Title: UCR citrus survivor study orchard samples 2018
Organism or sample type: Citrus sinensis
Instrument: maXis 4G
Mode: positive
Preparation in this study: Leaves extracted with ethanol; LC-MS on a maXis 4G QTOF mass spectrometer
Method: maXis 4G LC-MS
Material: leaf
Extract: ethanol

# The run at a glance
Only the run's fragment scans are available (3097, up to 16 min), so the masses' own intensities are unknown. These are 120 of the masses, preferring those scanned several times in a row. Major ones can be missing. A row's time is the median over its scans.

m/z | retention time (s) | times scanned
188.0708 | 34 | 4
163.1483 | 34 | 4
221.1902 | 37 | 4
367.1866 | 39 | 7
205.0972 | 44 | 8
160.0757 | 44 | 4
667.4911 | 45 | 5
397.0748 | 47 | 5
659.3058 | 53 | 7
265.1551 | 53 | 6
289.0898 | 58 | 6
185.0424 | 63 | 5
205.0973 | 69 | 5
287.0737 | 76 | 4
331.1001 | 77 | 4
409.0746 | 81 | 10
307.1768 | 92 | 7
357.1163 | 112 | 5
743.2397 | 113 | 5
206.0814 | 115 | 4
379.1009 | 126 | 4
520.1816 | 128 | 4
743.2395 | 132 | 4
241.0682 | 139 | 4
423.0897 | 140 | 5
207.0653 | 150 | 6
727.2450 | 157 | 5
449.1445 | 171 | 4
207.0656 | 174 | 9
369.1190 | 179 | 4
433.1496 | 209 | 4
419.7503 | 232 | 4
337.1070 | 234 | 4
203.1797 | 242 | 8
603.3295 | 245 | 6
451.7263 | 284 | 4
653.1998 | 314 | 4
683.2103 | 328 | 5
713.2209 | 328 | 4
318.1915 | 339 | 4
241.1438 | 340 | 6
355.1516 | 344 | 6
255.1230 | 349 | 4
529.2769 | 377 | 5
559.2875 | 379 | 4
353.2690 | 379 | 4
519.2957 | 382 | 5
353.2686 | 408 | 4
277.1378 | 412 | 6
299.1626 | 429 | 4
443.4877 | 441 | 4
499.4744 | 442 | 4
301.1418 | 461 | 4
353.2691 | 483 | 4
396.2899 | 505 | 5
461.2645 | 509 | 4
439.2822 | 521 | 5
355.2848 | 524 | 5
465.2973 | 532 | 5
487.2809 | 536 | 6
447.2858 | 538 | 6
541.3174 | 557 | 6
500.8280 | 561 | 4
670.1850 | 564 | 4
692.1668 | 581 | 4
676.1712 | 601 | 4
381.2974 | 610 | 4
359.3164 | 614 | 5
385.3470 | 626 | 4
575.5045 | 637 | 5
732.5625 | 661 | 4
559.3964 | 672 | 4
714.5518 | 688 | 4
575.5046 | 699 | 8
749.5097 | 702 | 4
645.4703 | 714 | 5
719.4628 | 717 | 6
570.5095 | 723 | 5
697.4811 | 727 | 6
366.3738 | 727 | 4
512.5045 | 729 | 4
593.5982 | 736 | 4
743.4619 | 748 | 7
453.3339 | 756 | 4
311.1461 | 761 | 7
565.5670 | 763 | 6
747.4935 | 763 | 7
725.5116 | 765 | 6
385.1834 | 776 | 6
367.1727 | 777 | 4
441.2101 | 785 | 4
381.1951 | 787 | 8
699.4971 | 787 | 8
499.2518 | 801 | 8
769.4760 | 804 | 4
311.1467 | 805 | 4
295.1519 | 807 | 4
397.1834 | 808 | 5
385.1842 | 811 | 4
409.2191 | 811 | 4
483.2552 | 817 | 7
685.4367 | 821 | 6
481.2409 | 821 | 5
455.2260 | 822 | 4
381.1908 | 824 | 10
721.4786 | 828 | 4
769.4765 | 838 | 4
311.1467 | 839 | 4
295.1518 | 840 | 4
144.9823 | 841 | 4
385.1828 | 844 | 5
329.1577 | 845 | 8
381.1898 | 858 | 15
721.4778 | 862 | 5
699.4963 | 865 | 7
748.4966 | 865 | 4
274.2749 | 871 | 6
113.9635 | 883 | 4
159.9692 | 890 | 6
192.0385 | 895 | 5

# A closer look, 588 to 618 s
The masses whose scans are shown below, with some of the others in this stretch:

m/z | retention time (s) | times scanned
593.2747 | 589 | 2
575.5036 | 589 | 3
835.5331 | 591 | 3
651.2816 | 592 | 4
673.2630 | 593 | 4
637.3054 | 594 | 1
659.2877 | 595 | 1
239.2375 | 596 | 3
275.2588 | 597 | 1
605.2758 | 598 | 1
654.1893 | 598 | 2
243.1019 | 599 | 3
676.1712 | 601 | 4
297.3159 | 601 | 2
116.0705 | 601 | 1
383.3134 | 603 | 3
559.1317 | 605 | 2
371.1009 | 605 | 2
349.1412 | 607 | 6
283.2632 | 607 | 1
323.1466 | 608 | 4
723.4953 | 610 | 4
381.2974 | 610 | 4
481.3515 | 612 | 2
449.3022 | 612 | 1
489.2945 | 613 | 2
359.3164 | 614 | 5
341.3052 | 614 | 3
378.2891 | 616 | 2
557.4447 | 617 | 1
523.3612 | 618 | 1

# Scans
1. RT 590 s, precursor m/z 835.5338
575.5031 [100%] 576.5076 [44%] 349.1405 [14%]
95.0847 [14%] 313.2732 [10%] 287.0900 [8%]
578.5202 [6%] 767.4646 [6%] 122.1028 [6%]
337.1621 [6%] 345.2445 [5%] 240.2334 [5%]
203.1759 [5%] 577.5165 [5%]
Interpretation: Likely formula C43H79O13P ([M+H]+, ion C43H80O13P+). Class: Glycerophospholipids.

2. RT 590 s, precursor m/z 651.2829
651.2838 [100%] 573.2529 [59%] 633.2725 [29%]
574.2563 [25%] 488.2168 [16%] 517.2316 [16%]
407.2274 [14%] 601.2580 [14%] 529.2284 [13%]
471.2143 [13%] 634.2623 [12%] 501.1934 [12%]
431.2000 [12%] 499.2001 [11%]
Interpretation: Likely formula C37H38N4O7 ([M+H]+, ion C37H39N4O7+). A better scan would help confirm this.

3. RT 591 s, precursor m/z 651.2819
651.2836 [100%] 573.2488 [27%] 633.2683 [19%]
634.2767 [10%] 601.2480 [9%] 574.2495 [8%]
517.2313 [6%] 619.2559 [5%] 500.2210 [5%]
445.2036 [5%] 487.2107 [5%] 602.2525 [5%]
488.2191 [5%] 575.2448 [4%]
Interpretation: Tentative composition C37H39N4O7+.

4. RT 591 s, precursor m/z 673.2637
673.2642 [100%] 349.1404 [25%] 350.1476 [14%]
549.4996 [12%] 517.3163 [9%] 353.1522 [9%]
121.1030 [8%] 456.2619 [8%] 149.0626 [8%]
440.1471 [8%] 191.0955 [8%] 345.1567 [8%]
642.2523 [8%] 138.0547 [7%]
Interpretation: Appears at about the same time as scan 2, and the two masses fit one molecule, C37H38N4O7, as [M+H]+ there and [M+Na]+ here. From this scan alone: Tentative composition C36H42NaO11+. A better scan would help confirm this.

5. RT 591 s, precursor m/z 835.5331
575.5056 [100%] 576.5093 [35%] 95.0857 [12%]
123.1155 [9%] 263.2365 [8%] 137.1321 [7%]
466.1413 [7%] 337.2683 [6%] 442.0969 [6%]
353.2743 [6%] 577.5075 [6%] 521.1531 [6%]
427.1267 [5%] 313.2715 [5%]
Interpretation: Likely formula C43H79O13P ([M+H]+, ion C43H80O13P+).

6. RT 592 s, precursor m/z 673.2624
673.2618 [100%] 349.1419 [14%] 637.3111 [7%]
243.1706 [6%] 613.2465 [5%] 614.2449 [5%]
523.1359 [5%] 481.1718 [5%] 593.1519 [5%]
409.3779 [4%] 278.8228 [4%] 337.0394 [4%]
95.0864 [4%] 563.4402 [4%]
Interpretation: Elutes with scan 2, and together they fit one molecule, C37H38N4O7, as [M+H]+ there and [M+Na]+ here. Going by this scan only: Tentative composition C36H42NaO11+. A better scan would help confirm this.

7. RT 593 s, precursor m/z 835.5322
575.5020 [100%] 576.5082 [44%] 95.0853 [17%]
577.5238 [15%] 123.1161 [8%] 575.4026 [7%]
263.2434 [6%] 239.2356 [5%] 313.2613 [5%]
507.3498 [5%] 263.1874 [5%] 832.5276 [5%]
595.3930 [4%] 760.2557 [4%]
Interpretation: Likely formula C43H79O13P ([M+H]+, ion C43H80O13P+). Class: Glycerophospholipids.

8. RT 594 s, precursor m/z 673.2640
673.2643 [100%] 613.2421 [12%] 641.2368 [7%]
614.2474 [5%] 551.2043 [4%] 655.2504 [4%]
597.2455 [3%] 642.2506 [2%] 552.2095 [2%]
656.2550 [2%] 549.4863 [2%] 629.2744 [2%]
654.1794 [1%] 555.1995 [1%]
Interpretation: Appears at about the same time as scan 2, and together they fit one molecule, C37H38N4O7, as [M+H]+ there and [M+Na]+ here. So this ion is probably C37H38N4NaO7+.

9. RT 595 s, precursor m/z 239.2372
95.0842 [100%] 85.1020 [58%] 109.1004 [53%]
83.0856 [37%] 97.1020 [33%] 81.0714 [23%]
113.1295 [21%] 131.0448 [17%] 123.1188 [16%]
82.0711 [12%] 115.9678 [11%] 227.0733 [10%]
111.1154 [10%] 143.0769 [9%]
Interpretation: Composition C16H31O+; not identified further. A better scan would help confirm this.

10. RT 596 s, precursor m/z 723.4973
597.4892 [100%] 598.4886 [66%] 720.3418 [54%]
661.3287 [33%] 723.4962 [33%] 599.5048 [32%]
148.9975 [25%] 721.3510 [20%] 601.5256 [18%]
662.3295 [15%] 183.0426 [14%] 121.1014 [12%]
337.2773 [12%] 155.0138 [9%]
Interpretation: Likely formula C41H71O8P ([M+H]+, ion C41H72O8P+). Class: Glycerophospholipids.
Ranked candidates for C41H71O8P [M+H]+:
  CCC=CCC=CCC=CCCCCCCCC(=O)OC(COC(=O)CCCCCCCC=CCC=CCCCCC)COP(=O)(O)OCC 0.14
  CCC=CCC=CCC=CCC=CCCCCC(=O)OC(COC(=O)CCCCCCCC=CCCCCCCCC)COP(=O)(O)OCC 0.11
  CCC=CCC=CCC=CCCCCCCCCCC(=O)OC(COC(=O)CCCCCCCC=CCC=CCCC)COP(=O)(O)OCC 0.11
  CCC=CCC=CCC=CCC=CCCCCCCCCC(=O)OC(COC(=O)CCCCCCCC=CCCCC)COP(=O)(O)OCC 0.10
  CCC=CCC=CCC=CCC=CCCCCCCC(=O)OC(COC(=O)CCCCCCCC=CCCCCCC)COP(=O)(O)OCC 0.06
  something else 0.48

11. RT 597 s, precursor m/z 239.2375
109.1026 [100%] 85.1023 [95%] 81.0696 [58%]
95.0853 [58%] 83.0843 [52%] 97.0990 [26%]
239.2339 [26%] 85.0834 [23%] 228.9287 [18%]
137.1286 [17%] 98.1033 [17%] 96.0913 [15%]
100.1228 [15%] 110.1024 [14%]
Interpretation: Composition C16H31O+; not identified further. A better scan would help confirm this.

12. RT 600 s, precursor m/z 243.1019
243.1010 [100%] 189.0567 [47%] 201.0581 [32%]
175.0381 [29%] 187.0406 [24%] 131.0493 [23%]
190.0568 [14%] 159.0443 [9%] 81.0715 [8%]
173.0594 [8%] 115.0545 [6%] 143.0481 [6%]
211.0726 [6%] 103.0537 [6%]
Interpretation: Composition C15H15O3+; not identified further. A better scan would help confirm this.

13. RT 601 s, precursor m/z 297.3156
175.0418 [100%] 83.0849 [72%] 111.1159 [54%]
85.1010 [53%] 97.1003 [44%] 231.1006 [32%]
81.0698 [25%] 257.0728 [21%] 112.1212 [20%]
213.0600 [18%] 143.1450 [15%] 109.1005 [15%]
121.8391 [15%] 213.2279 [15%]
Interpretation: Likely formula C20H40O ([M+H]+, ion C20H41O+). Much of the strong signal is not assigned to this ion.

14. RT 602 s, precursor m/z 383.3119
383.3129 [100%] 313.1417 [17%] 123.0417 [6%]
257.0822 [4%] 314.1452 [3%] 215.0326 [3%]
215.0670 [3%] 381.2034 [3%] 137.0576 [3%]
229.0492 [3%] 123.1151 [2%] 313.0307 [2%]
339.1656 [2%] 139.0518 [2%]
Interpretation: Not annotated.

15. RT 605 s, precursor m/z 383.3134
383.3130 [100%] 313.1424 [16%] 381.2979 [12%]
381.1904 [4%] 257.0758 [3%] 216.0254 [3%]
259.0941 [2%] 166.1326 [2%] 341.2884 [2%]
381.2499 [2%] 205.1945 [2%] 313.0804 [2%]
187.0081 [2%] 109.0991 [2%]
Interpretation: No annotation.

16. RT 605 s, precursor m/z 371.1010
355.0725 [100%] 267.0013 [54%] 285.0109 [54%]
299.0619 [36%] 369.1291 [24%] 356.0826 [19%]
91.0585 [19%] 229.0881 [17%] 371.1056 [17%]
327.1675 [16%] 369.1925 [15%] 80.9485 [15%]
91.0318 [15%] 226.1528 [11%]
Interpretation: Reads as siloxane background ion. A better scan would help confirm this.

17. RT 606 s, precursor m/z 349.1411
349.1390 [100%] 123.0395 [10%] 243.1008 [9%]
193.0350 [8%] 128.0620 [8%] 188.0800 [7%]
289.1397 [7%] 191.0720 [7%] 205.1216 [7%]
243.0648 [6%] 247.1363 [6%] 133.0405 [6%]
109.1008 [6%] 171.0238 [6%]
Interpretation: Tentative composition C20H22NaO4+. A better scan would help confirm this.

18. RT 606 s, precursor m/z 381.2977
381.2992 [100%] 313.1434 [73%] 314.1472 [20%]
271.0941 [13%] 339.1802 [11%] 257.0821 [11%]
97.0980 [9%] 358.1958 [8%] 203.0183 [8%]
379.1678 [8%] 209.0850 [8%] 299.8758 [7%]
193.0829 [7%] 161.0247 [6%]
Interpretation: Tentative composition C21H42NaO4+. Another ion of the same compound would help confirm this. Much of the strong signal is not assigned to this ion.

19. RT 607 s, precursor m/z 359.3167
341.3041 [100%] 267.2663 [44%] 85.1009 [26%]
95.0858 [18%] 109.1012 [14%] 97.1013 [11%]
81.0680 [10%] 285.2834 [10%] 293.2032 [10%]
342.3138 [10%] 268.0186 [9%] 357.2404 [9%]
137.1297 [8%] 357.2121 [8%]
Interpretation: Composition C21H43O4+; not identified further. A better scan would help confirm this.

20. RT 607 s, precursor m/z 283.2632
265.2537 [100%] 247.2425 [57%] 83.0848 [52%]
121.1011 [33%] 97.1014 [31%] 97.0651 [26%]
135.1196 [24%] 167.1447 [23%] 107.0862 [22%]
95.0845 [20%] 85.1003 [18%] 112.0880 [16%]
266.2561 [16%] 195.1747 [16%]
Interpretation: Composition C18H35O2+; not identified further.

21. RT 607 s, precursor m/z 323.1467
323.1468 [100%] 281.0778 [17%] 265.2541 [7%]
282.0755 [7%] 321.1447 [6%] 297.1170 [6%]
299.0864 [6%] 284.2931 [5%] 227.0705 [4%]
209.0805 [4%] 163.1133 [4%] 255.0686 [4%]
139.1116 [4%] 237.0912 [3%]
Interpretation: Tentative composition C15H24NaO6+. The call may need more than this one scan.

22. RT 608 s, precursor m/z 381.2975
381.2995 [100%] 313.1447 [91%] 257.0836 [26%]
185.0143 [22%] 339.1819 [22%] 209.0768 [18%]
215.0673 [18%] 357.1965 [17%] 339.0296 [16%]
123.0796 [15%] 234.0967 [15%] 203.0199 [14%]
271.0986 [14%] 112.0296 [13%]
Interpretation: Tentative composition C21H42NaO4+. Another ion of the same compound would help confirm this. Much of the strong signal is not assigned to this ion.

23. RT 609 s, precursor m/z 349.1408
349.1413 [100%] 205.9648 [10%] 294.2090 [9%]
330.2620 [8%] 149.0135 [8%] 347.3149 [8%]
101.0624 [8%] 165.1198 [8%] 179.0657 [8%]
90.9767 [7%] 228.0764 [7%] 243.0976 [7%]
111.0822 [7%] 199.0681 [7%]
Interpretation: Tentative composition C20H22NaO4+. A better scan would help confirm this.

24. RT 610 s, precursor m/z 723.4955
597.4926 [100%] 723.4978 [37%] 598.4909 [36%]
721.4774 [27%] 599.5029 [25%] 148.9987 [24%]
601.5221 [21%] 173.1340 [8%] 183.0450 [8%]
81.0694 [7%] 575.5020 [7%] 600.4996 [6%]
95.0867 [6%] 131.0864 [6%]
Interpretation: Tentative composition C41H72O8P+. A better scan would help confirm this.

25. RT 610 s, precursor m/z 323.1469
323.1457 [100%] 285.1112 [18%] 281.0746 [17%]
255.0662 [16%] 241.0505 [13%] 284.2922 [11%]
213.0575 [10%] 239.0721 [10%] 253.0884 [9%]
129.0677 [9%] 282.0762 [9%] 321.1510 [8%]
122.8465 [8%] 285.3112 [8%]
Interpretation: Tentative composition C15H24NaO6+.

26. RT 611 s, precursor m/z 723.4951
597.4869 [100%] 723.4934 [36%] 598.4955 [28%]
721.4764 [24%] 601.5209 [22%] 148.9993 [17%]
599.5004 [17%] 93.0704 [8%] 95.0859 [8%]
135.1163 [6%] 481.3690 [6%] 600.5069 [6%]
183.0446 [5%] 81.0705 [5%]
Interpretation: Likely formula C41H71O8P ([M+H]+, ion C41H72O8P+). Class: Glycerophospholipids.

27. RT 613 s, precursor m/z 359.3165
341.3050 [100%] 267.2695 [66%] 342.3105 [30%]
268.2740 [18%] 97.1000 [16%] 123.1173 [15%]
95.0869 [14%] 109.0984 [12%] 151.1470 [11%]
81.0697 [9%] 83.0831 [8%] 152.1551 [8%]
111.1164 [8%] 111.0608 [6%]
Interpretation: Composition C21H43O4+; not identified further. A better scan would help confirm this.

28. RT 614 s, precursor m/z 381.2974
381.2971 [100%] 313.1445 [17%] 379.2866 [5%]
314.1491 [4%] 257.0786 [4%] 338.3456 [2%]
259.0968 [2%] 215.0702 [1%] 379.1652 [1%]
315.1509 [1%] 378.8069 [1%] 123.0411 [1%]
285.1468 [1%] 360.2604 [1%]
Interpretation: Composition C21H42NaO4+; not identified further. Another ion of the same compound would help confirm this.

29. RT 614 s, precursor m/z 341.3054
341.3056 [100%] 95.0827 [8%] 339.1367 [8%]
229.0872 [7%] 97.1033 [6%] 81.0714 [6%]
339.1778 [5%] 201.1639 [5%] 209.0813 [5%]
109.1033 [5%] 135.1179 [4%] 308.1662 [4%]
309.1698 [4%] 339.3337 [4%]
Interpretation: Composition C21H41O3+; not identified further. A better scan would help confirm this.

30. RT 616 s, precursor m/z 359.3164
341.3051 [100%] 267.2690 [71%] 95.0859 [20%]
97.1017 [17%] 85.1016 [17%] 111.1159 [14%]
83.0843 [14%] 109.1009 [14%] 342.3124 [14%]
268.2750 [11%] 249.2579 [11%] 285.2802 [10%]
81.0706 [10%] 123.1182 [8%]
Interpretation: Level 3: C21H42O4 | [M+H]+ | MG 18:0 or isomer.

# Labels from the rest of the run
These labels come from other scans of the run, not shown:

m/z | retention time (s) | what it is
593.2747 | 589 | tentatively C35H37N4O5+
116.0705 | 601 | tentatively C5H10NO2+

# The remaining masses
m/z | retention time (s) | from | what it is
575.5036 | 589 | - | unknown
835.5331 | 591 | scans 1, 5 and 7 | probably C43H79O13P [M+H]+
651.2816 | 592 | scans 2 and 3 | probably C37H38N4O7 [M+H]+
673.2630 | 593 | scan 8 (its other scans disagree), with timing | probably [M+Na]+ of the molecule that gives 651.2816 (C37H38N4O7)
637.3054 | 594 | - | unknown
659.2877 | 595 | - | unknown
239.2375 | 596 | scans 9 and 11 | probably C16H31O+
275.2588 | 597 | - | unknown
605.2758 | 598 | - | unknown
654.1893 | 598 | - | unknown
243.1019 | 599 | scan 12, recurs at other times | probably C15H15O3+ (perhaps background, or a peak's tail)
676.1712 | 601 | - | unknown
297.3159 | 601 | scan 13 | probably C20H40O [M+H]+ (the spectrum may be mixed)
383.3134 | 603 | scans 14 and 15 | unknown
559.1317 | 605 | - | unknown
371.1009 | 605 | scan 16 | probably a siloxane background ion
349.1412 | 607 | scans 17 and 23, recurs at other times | tentatively C20H22NaO4+ (perhaps background, or a peak's tail)
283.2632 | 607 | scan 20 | C18H35O2+
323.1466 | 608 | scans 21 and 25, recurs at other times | tentatively C15H24NaO6+ (perhaps background, or a peak's tail)
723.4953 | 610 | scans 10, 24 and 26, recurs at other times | probably C41H71O8P [M+H]+ (perhaps background, or a peak's tail)
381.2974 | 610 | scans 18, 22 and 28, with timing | probably [M+Na]+ of the molecule that gives 359.3164 (tentatively MG 18:0 or an isomer)
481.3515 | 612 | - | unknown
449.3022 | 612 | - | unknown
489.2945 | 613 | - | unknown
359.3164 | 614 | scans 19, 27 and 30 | tentatively MG 18:0 or an isomer, C21H42O4 [M+H]+
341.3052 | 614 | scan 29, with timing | probably [M+H-H2O]+ of the molecule that gives 359.3164 (tentatively MG 18:0 or an isomer)
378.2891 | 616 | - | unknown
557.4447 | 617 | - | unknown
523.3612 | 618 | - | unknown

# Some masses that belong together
- At 592 s, 2 masses probably come from one molecule, C37H38N4O7: 651.2816 [M+H]+ and 673.2630 [M+Na]+.
- At 614 s, 3 masses probably come from one molecule, tentatively MG 18:0 or an isomer (C21H42O4): 359.3164 [M+H]+, 381.2974 [M+Na]+ and 341.3052 [M+H-H2O]+.